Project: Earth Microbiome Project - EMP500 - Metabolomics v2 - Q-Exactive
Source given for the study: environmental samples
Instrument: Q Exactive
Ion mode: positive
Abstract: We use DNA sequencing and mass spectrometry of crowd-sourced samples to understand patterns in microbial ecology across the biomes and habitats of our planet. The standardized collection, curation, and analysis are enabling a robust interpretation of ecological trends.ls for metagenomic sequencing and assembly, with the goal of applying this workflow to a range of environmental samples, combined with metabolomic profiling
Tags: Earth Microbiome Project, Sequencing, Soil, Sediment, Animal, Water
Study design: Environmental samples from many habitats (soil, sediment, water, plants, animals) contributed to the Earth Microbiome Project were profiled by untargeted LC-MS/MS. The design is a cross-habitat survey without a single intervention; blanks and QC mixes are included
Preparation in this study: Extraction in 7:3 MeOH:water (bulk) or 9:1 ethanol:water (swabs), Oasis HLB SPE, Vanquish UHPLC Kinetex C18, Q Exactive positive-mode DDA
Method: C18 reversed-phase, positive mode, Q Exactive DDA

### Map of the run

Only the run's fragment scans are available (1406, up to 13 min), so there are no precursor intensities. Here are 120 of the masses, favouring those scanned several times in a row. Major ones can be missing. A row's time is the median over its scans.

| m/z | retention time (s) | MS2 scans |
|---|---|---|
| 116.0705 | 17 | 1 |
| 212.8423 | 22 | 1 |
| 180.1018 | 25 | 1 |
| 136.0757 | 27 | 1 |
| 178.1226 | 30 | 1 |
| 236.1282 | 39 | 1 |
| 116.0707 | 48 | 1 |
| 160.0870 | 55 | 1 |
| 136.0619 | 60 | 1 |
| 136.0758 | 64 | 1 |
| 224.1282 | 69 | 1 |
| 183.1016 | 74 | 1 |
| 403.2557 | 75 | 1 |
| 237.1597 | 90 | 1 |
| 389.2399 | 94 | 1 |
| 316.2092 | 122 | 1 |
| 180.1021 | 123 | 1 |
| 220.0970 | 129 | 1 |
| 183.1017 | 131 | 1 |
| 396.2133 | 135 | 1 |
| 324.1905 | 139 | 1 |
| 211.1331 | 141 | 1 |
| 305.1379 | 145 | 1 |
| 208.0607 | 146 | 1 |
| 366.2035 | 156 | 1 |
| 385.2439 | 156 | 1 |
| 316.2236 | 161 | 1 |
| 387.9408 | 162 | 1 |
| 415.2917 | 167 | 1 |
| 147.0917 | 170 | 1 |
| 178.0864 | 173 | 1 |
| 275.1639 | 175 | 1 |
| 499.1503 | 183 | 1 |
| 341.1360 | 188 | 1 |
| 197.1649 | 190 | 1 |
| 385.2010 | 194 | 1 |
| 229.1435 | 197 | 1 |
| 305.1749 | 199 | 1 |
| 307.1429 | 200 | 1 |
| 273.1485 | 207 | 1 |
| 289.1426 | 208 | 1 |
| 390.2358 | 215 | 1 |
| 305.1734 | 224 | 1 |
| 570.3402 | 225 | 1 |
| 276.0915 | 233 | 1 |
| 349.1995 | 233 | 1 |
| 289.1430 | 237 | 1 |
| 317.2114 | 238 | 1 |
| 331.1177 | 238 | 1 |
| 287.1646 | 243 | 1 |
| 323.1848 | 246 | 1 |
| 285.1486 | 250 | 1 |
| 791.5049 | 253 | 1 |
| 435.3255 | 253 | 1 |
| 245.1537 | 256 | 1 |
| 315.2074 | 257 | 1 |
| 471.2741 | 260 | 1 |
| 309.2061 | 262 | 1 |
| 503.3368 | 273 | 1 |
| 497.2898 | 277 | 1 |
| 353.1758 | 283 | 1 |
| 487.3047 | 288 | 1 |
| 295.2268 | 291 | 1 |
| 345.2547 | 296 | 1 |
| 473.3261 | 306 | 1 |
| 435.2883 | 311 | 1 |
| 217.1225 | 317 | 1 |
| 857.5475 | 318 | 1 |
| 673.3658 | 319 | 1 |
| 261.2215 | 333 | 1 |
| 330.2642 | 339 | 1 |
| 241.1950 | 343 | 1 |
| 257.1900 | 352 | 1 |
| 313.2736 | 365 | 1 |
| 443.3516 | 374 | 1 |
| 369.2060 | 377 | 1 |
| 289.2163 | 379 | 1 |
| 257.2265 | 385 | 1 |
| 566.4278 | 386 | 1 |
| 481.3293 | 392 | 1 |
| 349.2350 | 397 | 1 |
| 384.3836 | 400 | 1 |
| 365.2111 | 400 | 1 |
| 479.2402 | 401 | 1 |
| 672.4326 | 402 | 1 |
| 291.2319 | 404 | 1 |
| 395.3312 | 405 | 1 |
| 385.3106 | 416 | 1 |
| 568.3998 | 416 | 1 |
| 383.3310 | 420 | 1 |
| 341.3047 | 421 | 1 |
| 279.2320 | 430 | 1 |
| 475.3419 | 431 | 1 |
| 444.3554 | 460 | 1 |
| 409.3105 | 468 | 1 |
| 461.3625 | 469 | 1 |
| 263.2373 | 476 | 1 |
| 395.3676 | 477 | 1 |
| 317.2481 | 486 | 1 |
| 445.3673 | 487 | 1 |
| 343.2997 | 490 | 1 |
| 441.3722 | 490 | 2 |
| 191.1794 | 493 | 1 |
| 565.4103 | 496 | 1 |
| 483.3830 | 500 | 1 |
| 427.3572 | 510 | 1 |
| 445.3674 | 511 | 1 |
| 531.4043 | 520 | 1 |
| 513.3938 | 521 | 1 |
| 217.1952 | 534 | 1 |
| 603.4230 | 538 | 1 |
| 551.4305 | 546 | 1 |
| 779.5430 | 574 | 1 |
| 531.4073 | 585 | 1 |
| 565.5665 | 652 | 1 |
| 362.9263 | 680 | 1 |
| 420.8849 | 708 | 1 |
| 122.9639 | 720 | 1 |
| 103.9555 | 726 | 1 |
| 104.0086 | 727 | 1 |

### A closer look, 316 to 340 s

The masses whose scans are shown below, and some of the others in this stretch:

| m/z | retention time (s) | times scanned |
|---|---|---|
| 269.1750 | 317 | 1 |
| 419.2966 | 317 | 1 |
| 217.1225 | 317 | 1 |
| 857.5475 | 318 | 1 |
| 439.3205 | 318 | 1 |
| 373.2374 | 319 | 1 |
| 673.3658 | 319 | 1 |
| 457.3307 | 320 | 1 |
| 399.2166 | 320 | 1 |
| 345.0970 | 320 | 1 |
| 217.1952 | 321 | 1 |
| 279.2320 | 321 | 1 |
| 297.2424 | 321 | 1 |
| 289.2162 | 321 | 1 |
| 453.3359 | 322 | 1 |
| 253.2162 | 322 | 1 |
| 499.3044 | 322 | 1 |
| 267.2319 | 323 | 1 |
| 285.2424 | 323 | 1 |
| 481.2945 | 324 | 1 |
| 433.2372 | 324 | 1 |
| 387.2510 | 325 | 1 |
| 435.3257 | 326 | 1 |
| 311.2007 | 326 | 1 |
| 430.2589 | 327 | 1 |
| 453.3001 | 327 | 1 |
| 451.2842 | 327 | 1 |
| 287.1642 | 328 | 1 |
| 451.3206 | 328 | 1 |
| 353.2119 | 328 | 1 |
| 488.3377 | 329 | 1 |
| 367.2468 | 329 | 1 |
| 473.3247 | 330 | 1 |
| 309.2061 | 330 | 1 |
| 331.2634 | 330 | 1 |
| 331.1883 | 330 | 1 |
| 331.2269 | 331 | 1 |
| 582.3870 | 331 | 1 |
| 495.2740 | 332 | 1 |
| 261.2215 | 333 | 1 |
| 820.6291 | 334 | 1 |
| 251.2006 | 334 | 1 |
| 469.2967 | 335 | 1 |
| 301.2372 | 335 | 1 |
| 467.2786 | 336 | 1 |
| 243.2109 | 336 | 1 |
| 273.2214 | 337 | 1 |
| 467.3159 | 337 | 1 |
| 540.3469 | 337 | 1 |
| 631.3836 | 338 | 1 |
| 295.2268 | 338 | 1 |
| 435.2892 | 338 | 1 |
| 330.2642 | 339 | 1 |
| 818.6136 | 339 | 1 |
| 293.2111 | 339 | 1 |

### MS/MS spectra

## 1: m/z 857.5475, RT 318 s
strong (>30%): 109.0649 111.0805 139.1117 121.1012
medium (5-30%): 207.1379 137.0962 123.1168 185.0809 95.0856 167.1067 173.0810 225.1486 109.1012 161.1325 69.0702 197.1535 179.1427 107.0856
Small ions: 173.0810 C8H13O4+, 139.1117 C9H15O+, 137.0962 C9H13O+, 111.0805 C7H11O+, 109.1012 C8H13+, 109.0649 C7H9O+, 107.0856 C8H11+, 95.0856 C7H11+, 69.0702 C5H9+.

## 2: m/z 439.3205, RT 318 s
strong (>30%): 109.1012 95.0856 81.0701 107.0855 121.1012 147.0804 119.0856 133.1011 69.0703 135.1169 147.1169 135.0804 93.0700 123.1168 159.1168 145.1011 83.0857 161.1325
Level 3: related to the [M+H-H2O]+ ion of enoxolone, CC1(C(=O)O)CCC2(C)CCC3(C)C(=CC(=O)C4C5(C)CCC(O)C(C)(C)C5CCC43C)C2C1, with -CH2 (-14.0157 Da). That gives C29H43O3+. Treat the relationship as a lead only.
Peak formulas, by exact mass:
- 69.0703 C5H9+
- 81.0701 C6H9+
- 83.0857 C6H11+
- 93.0700 C7H9+
- 95.0856 C7H11+
- 107.0855 C8H11+
- 109.1012 C8H13+
- 119.0856 C9H11+
- 135.0804 C9H11O+
- 147.0804 C10H11O+

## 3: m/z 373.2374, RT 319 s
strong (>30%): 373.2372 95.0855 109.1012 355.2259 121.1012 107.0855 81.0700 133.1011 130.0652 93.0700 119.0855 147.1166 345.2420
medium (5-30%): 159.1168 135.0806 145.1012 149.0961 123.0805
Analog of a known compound (CC(C(=O)O)C1CCC2(C)C3C(=O)C=C4C(CCC(=O)C4(C)C)C3(C)CCC12C); mass difference -28.0313, -C2H4. That gives C23H32O4 ([M+H]+). The scaffold is a hypothesis.
Peak formulas, by exact mass:
- 81.0700 C6H9+
- 93.0700 C7H9+
- 95.0855 C7H11+
- 107.0855 C8H11+
- 109.1012 C8H13+
- 119.0855 C9H11+
- 123.0805 C8H11O+
- 135.0806 C9H11O+
- 149.0961 C10H13O+
- 355.2259 C23H31O3+
- 373.2372 precursor

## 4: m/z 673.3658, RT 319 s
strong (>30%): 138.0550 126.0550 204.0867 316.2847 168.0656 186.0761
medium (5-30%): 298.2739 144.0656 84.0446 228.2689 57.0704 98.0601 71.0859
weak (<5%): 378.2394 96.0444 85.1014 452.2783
Small ions: 168.0656 C8H10NO3+, 144.0656 C6H10NO3+, 138.0550 C7H8NO2+, 126.0550 C6H8NO2+, 98.0601 C5H8NO+, 84.0446 C4H6NO+, 71.0859 C5H11+, 57.0704 C4H9+. Commonly read as 84.0446 (glutamate or glutamine fragment), though other structures fit.

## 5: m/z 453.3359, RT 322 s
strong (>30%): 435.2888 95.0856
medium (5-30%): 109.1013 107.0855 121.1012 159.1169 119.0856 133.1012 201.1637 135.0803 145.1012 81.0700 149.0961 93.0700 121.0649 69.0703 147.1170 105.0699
The ion is C30H45O3+. Estimated probability 1.00.
Candidates, with the chance of each:
- enoxolone, CC1(C(=O)O)CCC2(C)CCC3(C)C(=CC(=O)C4C5(C)CCC(O)C(C)(C)C5CCC43C)C2C1 as [M+H-H2O]+ (0.20)
- C=C(C)C1CCC2(C(=O)O)CCC3(C)C(CCC4C5(C)CCC(=O)C(C)(C)C5C(O)CC43C)C12 as [M+H-H2O]+ (0.04)
- lucialdehyde B, CC(C=O)=CCCC(C)C1CCC2(C)C3=C(CCC12C)C1(C)CCC(=O)C(C)(C)C1CC3=O as [M+H]+ (0.04)
- 11-Keto-beta-boswellic acid, CC1CCC2(C)CCC3(C)C(=CC(=O)C4C5(C)CCC(O)C(C)(C(=O)O)C5CCC43C)C2C1C as [M+H-H2O]+ (0.04)
- other (0.68)
Peak formulas, by exact mass:
- 69.0703 C5H9+
- 81.0700 C6H9+
- 93.0700 C7H9+
- 95.0856 C7H11+
- 105.0699 C8H9+
- 107.0855 C8H11+
- 109.1013 C8H13+
- 119.0856 C9H11+
- 121.0649 C8H9O+
- 135.0803 C9H11O+
- 149.0961 C10H13O+
- 201.1637 C15H21+

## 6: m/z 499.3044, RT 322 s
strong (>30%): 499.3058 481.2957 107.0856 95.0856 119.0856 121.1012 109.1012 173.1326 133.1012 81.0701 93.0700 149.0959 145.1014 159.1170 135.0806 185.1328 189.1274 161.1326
The ion is C30H43O6+. Estimated probability 1.00.
Peak formulas, by exact mass:
- 81.0701 C6H9+
- 93.0700 C7H9+
- 95.0856 C7H11+
- 107.0856 C8H11+
- 109.1012 C8H13+
- 119.0856 C9H11+
- 135.0806 C9H11O+
- 149.0959 C10H13O+
- 185.1328 C14H17+
- 189.1274 C13H17O+
- 481.2957 C30H41O5+
- 499.3058 precursor

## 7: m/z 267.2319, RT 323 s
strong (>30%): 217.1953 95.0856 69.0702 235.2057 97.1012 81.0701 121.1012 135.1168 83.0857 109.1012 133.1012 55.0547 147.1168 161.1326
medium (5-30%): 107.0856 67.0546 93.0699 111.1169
The ion is C17H31O2+. Estimated probability 1.00.
Peak formulas, by exact mass:
- 55.0547 C4H7+
- 67.0546 C5H7+
- 69.0702 C5H9+
- 81.0701 C6H9+
- 83.0857 C6H11+
- 93.0699 C7H9+
- 95.0856 C7H11+
- 97.1012 C7H13+
- 107.0856 C8H11+
- 109.1012 C8H13+
- 111.1169 C8H15+
- 217.1953 C16H25+
- 235.2057 C16H27O+

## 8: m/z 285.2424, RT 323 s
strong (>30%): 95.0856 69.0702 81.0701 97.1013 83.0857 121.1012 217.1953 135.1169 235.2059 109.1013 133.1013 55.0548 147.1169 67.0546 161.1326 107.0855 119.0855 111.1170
The ion is C17H33O3+. Estimated probability 1.00. Class: Fatty Acyls.
Peak formulas, by exact mass:
- 55.0548 C4H7+
- 67.0546 C5H7+
- 69.0702 C5H9+
- 81.0701 C6H9+
- 83.0857 C6H11+
- 95.0856 C7H11+
- 97.1013 C7H13+
- 107.0855 C8H11+
- 109.1013 C8H13+
- 111.1170 C8H15+
- 119.0855 C9H11+
- 217.1953 C16H25+
- 235.2059 C16H27O+

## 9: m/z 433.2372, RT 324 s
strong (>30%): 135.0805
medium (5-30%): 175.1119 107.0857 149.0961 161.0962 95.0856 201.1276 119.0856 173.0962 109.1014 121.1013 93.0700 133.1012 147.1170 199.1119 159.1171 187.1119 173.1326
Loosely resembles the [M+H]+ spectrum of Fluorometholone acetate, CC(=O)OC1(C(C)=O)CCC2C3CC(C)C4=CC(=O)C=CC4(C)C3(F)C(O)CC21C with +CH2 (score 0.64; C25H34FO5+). Tentative formulas, best first: C28H33O4+, score 0.87. If C28H33O4+: assigned product ions: 201.1276 C14H17O+, 199.1119 C14H15O+, 187.1119 C13H15O+, 175.1119 C12H15O+, 173.0962 C12H13O+, 161.0962 C11H13O+, 149.0961 C10H13O+, 135.0805 C9H11O+, 119.0856 C9H11+, 109.1014 C8H13+, 107.0857 C8H11+, 95.0856 C7H11+, 93.0700 C7H9+.

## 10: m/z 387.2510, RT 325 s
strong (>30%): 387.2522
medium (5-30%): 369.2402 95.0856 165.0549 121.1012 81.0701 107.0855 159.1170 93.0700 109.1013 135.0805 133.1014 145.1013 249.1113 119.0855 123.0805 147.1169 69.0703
Best ion formula, uncertain: C22H36NaO4+. Estimated probability 0.78.
Peak formulas, by exact mass:
- 69.0703 C5H9+
- 81.0701 C6H9+
- 93.0700 C7H9+
- 95.0856 C7H11+
- 107.0855 C8H11+
- 109.1013 C8H13+
- 119.0855 C9H11+
- 123.0805 C8H11O+
- 135.0805 C9H11O+
- 165.0549 C9H9O3+
- 369.2402 C22H34NaO3+
- 387.2522 precursor

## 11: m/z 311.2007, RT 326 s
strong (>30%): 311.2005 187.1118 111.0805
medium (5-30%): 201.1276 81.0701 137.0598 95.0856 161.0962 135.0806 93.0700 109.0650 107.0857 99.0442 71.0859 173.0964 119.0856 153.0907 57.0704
The ion is C21H27O2+. Estimated probability 0.99.
Peak formulas, by exact mass:
- 57.0704 C4H9+
- 71.0859 C5H11+
- 81.0701 C6H9+
- 93.0700 C7H9+
- 95.0856 C7H11+
- 99.0442 C5H7O2+
- 107.0857 C8H11+
- 109.0650 C7H9O+
- 111.0805 C7H11O+
- 119.0856 C9H11+
- 135.0806 C9H11O+
- 137.0598 C8H9O2+
- 153.0907 C9H13O2+
- 161.0962 C11H13O+
- 173.0964 C12H13O+
- 187.1118 C13H15O+
- 201.1276 C14H17O+
- 311.2005 precursor

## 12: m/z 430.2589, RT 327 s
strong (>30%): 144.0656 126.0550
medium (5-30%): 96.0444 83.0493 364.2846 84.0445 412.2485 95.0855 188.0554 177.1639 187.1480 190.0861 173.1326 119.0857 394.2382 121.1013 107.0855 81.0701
The ion is C25H36NO5+. Estimated probability 0.99.
Peak formulas, by exact mass:
- 81.0701 C6H9+
- 83.0493 C5H7O+
- 84.0445 C4H6NO+
- 95.0855 C7H11+
- 96.0444 C5H6NO+
- 107.0855 C8H11+
- 119.0857 C9H11+
- 126.0550 C6H8NO2+
- 144.0656 C6H10NO3+
- 177.1639 C13H21+
- 187.1480 C14H19+
- 188.0554 C7H10NO5+
- 190.0861 C11H12NO2+
- 394.2382 C25H32NO3+
- 412.2485 C25H34NO4+

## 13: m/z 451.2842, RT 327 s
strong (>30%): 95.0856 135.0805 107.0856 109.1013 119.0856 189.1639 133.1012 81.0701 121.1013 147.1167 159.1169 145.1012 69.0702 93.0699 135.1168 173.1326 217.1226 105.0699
Best ion formula, uncertain: C29H39O4+. Estimated probability 0.82.
Peak formulas, by exact mass:
- 69.0702 C5H9+
- 81.0701 C6H9+
- 93.0699 C7H9+
- 95.0856 C7H11+
- 105.0699 C8H9+
- 107.0856 C8H11+
- 109.1013 C8H13+
- 119.0856 C9H11+
- 135.0805 C9H11O+
- 189.1639 C14H21+
- 217.1226 C14H17O2+

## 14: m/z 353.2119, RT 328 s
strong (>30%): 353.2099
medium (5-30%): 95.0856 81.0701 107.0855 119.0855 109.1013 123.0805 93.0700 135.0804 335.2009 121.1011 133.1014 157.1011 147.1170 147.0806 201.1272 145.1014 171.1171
Best ion formula, uncertain: C23H29O3+. Estimated probability 0.80.
Peak formulas, by exact mass:
- 81.0701 C6H9+
- 93.0700 C7H9+
- 95.0856 C7H11+
- 107.0855 C8H11+
- 109.1013 C8H13+
- 119.0855 C9H11+
- 123.0805 C8H11O+
- 135.0804 C9H11O+
- 147.0806 C10H11O+
- 157.1011 C12H13+
- 171.1171 C13H15+
- 201.1272 C14H17O+
- 335.2009 C23H27O2+
- 353.2099 precursor

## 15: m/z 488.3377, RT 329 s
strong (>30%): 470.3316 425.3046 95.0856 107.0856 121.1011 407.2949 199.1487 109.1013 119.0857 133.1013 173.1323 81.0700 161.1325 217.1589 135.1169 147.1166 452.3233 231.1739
Best ion formula, uncertain: C29H46NO5+. Estimated probability 0.73.
Peak formulas, by exact mass:
- 81.0700 C6H9+
- 95.0856 C7H11+
- 107.0856 C8H11+
- 109.1013 C8H13+
- 119.0857 C9H11+
- 199.1487 C15H19+
- 217.1589 C15H21O+
- 231.1739 C16H23O+
- 407.2949 C28H39O2+
- 425.3046 C28H41O3+

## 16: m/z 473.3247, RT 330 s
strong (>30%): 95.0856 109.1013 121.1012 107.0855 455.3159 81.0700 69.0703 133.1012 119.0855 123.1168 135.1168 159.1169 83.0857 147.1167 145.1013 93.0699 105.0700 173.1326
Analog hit: Ergosterol peroxide | CC(C)C(C)C=CC(C)C1CCC2C1(C)CCC1C23C=CC2(CC(O)CCC12C)OO3 | [M+H]+ | delta +43.9898 | +CO2. That gives C29H44O5 ([M+H]+). Reads as a carboxyl group added. Treat the relationship as a lead only.
Peak formulas, by exact mass:
- 69.0703 C5H9+
- 81.0700 C6H9+
- 83.0857 C6H11+
- 93.0699 C7H9+
- 95.0856 C7H11+
- 105.0700 C8H9+
- 107.0855 C8H11+
- 109.1013 C8H13+
- 119.0855 C9H11+
- 455.3159 C29H43O4+

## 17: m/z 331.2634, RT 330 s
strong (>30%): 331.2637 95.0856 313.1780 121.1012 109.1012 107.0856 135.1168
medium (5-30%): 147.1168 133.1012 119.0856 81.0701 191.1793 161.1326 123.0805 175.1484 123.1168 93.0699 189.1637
A weak lead: FA 22:4;O, C22H36O3, [M+H-H2O]+. Estimated probability 0.79.
Peak formulas, by exact mass:
- 81.0701 C6H9+
- 93.0699 C7H9+
- 95.0856 C7H11+
- 107.0856 C8H11+
- 109.1012 C8H13+
- 119.0856 C9H11+
- 123.0805 C8H11O+
- 175.1484 C13H19+
- 189.1637 C14H21+
- 191.1793 C14H23+
- 331.2637 precursor

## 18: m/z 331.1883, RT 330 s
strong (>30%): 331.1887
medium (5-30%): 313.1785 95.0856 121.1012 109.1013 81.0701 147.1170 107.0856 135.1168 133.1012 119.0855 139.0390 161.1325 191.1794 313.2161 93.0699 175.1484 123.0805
Best ion formula, uncertain: C18H28NaO4+. Estimated probability 0.55.
Peak formulas, by exact mass:
- 81.0701 C6H9+
- 93.0699 C7H9+
- 95.0856 C7H11+
- 107.0856 C8H11+
- 109.1013 C8H13+
- 119.0855 C9H11+
- 123.0805 C8H11O+
- 139.0390 C7H7O3+
- 175.1484 C13H19+
- 191.1794 C14H23+
- 313.1785 C18H26NaO3+
- 331.1887 precursor

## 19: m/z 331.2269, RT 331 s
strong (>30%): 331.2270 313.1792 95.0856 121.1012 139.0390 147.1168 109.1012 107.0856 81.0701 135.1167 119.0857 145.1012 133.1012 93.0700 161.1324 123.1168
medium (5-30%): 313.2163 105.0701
C21H31O3+; most likely C21H30O3 as [M+H]+. No structure assigned. Estimated probability 0.70.
Peak formulas, by exact mass:
- 81.0701 C6H9+
- 93.0700 C7H9+
- 95.0856 C7H11+
- 105.0701 C8H9+
- 107.0856 C8H11+
- 109.1012 C8H13+
- 119.0857 C9H11+
- 139.0390 C7H7O3+
- 313.2163 C21H29O2+
- 331.2270 precursor

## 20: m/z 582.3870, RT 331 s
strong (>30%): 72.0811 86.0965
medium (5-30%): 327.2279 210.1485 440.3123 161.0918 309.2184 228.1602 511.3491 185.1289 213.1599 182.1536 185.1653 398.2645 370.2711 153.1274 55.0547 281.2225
Best ion formula, uncertain: C29H52N5O7+. Estimated probability 0.75.
Peak formulas, by exact mass:
- 55.0547 C4H7+
- 72.0811 C4H10N+
- 86.0965 C5H12N+
- 153.1274 C10H17O+
- 161.0918 C6H13N2O3+
- 182.1536 C11H20NO+
- 185.1289 C9H17N2O2+
- 185.1653 C10H21N2O+
- 210.1485 C12H20NO2+
- 213.1599 C11H21N2O2+
- 228.1602 C12H22NO3+
- 281.2225 C16H29N2O2+
- 309.2184 C17H29N2O3+
- 327.2279 C17H31N2O4+
- 370.2711 C19H36N3O4+
- 398.2645 C20H36N3O5+
- 440.3123 C23H42N3O5+
- 511.3491 C26H47N4O6+

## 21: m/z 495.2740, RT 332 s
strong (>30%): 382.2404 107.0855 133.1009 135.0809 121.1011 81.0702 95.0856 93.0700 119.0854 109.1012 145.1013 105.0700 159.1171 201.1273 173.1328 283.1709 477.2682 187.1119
Best ion formula, uncertain: C30H39O6+. Estimated probability 0.53.
Peak formulas, by exact mass:
- 81.0702 C6H9+
- 93.0700 C7H9+
- 95.0856 C7H11+
- 105.0700 C8H9+
- 107.0855 C8H11+
- 109.1012 C8H13+
- 119.0854 C9H11+
- 135.0809 C9H11O+
- 187.1119 C13H15O+
- 201.1273 C14H17O+

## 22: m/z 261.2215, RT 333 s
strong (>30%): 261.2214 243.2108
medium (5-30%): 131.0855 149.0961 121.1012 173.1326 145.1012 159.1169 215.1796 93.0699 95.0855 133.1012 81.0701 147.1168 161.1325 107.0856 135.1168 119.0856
A weak lead: FA 18:3, C18H30O2, [M+H-H2O]+. Estimated probability 0.53.
Peak formulas, by exact mass:
- 81.0701 C6H9+
- 93.0699 C7H9+
- 95.0855 C7H11+
- 107.0856 C8H11+
- 119.0856 C9H11+
- 131.0855 C10H11+
- 149.0961 C10H13O+
- 215.1796 C16H23+
- 243.2108 C18H27+
- 261.2214 precursor

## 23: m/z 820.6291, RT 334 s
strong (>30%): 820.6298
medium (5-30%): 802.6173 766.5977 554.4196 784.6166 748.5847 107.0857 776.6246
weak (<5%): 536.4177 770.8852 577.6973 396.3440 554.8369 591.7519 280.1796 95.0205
Losses from the precursor: H2O to 802.6173, 3 H2O to 766.5977. Small ions: 107.0857 C8H11+.

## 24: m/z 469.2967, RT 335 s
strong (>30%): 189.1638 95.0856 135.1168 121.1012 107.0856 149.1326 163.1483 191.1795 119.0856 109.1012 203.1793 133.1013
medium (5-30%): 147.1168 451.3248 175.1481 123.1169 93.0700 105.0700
Tentative formulas, best first: C30H37N4O+, score 0.10. Small ions: 163.1483 C12H19+, 149.1326 C11H17+, 119.0856 C9H11+, 109.1012 C8H13+, 107.0856 C8H11+, 105.0700 C8H9+, 95.0856 C7H11+, 93.0700 C7H9+.

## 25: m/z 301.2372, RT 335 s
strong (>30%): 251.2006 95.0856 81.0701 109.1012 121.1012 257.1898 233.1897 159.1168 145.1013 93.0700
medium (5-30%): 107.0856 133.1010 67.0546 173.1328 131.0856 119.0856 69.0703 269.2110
C17H33O4+; most likely C17H32O4 as [M+H]+. No structure assigned. Estimated probability 0.95.
Candidates for C17H32O4 [M+H]+, with the chance of each:
- methyl 16-hydroxy-9-oxohexadecanoate, COC(=O)CCCCCCCC(=O)CCCCCCCO (0.49)
- methyl 16-hydroxy-8-oxohexadecanoate, COC(=O)CCCCCCC(=O)CCCCCCCCO (0.05)
- other (0.46)
Peak formulas, by exact mass:
- 67.0546 C5H7+
- 69.0703 C5H9+
- 81.0701 C6H9+
- 93.0700 C7H9+
- 95.0856 C7H11+
- 107.0856 C8H11+
- 109.1012 C8H13+
- 119.0856 C9H11+
- 131.0856 C10H11+
- 233.1897 C16H25O+
- 251.2006 C16H27O2+
- 269.2110 C16H29O3+

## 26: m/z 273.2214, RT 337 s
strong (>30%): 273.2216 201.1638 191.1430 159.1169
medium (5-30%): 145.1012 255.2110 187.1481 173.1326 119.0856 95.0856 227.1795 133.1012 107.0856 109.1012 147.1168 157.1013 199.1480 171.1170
The ion is C19H29O+. Estimated probability 1.00.
Peak formulas, by exact mass:
- 95.0856 C7H11+
- 107.0856 C8H11+
- 109.1012 C8H13+
- 119.0856 C9H11+
- 157.1013 C12H13+
- 171.1170 C13H15+
- 187.1481 C14H19+
- 191.1430 C13H19O+
- 199.1480 C15H19+
- 201.1638 C15H21+
- 227.1795 C17H23+
- 255.2110 C19H27+
- 273.2216 precursor

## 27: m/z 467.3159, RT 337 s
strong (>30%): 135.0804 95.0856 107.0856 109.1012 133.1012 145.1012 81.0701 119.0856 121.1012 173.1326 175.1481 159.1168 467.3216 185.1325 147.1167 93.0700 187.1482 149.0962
Level 3: related to the [M+H]+ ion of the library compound, CC1(C(=O)O)CCC2(C)CCC3(C)C(=C2C1)CC(=O)C1C2(C)CCC(=O)C(C)(C)C2CCC13C, with -H2 (-2.0157 Da). Ion C30H43O4+, neutral C30H42O4. Suggests two fewer hydrogens (one more ring or double bond). The scaffold is a hypothesis.
Peak formulas, by exact mass:
- 81.0701 C6H9+
- 93.0700 C7H9+
- 95.0856 C7H11+
- 107.0856 C8H11+
- 109.1012 C8H13+
- 119.0856 C9H11+
- 135.0804 C9H11O+
- 149.0962 C10H13O+
- 175.1481 C13H19+
- 185.1325 C14H17+
- 187.1482 C14H19+

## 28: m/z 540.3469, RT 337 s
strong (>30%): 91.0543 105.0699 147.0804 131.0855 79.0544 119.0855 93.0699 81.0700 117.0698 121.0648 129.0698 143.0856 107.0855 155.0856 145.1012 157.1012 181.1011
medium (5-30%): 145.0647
Tentative formulas, best first: C36H46NO3+, score 0.61; C28H50N3O5S+, score 0.18. If C36H46NO3+: fragment formulas: 181.1011 C14H13+, 157.1012 C12H13+, 155.0856 C12H11+, 147.0804 C10H11O+, 145.0647 C10H9O+, 143.0856 C11H11+, 131.0855 C10H11+, 129.0698 C10H9+, 121.0648 C8H9O+, 119.0855 C9H11+, 117.0698 C9H9+, 107.0855 C8H11+, 105.0699 C8H9+, 93.0699 C7H9+, 91.0543 C7H7+, 81.0700 C6H9+, 79.0544 C6H7+.

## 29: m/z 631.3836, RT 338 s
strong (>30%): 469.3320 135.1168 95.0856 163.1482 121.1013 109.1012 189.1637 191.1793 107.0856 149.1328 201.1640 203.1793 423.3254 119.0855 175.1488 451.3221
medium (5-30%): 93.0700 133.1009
Best ion formula, uncertain: C36H55O9+. Estimated probability 0.51.
Peak formulas, by exact mass:
- 93.0700 C7H9+
- 95.0856 C7H11+
- 107.0856 C8H11+
- 109.1012 C8H13+
- 119.0855 C9H11+
- 149.1328 C11H17+
- 163.1482 C12H19+
- 175.1488 C13H19+
- 189.1637 C14H21+
- 191.1793 C14H23+
- 201.1640 C15H21+
- 203.1793 C15H23+
- 423.3254 C29H43O2+
- 451.3221 C30H43O3+
- 469.3320 C30H45O4+

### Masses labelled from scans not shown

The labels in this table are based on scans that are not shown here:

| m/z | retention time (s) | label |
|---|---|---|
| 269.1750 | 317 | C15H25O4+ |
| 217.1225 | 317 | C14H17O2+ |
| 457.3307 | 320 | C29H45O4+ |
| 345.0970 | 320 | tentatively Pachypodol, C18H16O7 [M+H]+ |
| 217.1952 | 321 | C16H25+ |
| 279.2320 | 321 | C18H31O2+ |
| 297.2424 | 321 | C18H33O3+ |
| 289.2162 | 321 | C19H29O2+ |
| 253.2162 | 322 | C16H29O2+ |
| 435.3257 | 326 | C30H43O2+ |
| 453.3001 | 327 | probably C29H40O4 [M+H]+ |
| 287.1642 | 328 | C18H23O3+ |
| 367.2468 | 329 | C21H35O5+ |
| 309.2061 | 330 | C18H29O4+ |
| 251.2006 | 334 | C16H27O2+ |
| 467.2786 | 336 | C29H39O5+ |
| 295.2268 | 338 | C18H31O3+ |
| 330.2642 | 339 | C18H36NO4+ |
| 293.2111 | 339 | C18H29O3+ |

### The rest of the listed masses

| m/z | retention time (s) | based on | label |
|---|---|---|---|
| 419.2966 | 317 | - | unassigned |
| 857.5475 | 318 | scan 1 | unassigned |
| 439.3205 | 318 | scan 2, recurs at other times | C29H43O3+ (perhaps background, or a peak's tail) |
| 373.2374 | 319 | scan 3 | probably C23H32O4 [M+H]+ |
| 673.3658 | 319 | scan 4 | unassigned |
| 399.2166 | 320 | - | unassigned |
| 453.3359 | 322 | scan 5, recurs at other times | C30H45O3+ (perhaps background, or a peak's tail) |
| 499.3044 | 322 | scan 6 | C30H43O6+ |
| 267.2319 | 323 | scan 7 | C17H31O2+ |
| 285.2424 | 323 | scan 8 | C17H33O3+ |
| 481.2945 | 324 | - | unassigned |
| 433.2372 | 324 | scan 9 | unassigned |
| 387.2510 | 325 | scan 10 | tentatively C22H36NaO4+ |
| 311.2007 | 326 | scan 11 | C21H27O2+ |
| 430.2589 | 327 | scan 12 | C25H36NO5+ |
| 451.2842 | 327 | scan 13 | tentatively C29H39O4+ |
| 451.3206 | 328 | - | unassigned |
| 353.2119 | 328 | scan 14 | tentatively C23H29O3+ |
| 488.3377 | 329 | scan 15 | tentatively C29H46NO5+ |
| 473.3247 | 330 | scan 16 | probably C29H44O5 [M+H]+ |
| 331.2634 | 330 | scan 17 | tentatively FA 22:4;O, C22H36O3 [M+H-H2O]+ |
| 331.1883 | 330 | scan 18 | tentatively C18H28NaO4+ |
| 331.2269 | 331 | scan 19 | probably C21H30O3 [M+H]+ |
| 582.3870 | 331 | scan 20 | tentatively C29H52N5O7+ |
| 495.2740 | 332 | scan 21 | tentatively C30H39O6+ |
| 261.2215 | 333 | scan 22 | tentatively FA 18:3, C18H30O2 [M+H-H2O]+ |
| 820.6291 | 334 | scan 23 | unassigned |
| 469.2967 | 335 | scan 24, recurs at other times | unassigned (perhaps background, or a peak's tail) |
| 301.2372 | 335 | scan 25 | probably C17H32O4 [M+H]+ |
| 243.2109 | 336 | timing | probably [M+H-2H2O]+ of the molecule that gives 261.2215 (tentatively FA 18:3) |
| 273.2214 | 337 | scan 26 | C19H29O+ |
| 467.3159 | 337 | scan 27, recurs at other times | probably C30H42O4 [M+H]+ (perhaps background, or a peak's tail) |
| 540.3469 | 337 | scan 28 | unassigned |
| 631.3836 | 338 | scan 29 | tentatively C36H55O9+ |
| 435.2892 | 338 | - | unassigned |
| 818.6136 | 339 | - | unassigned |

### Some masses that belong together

- At 333 s, 2 masses probably come from one molecule, tentatively FA 18:3 (C18H30O2): 261.2215 [M+H-H2O]+ and 243.2109 [M+H-2H2O]+.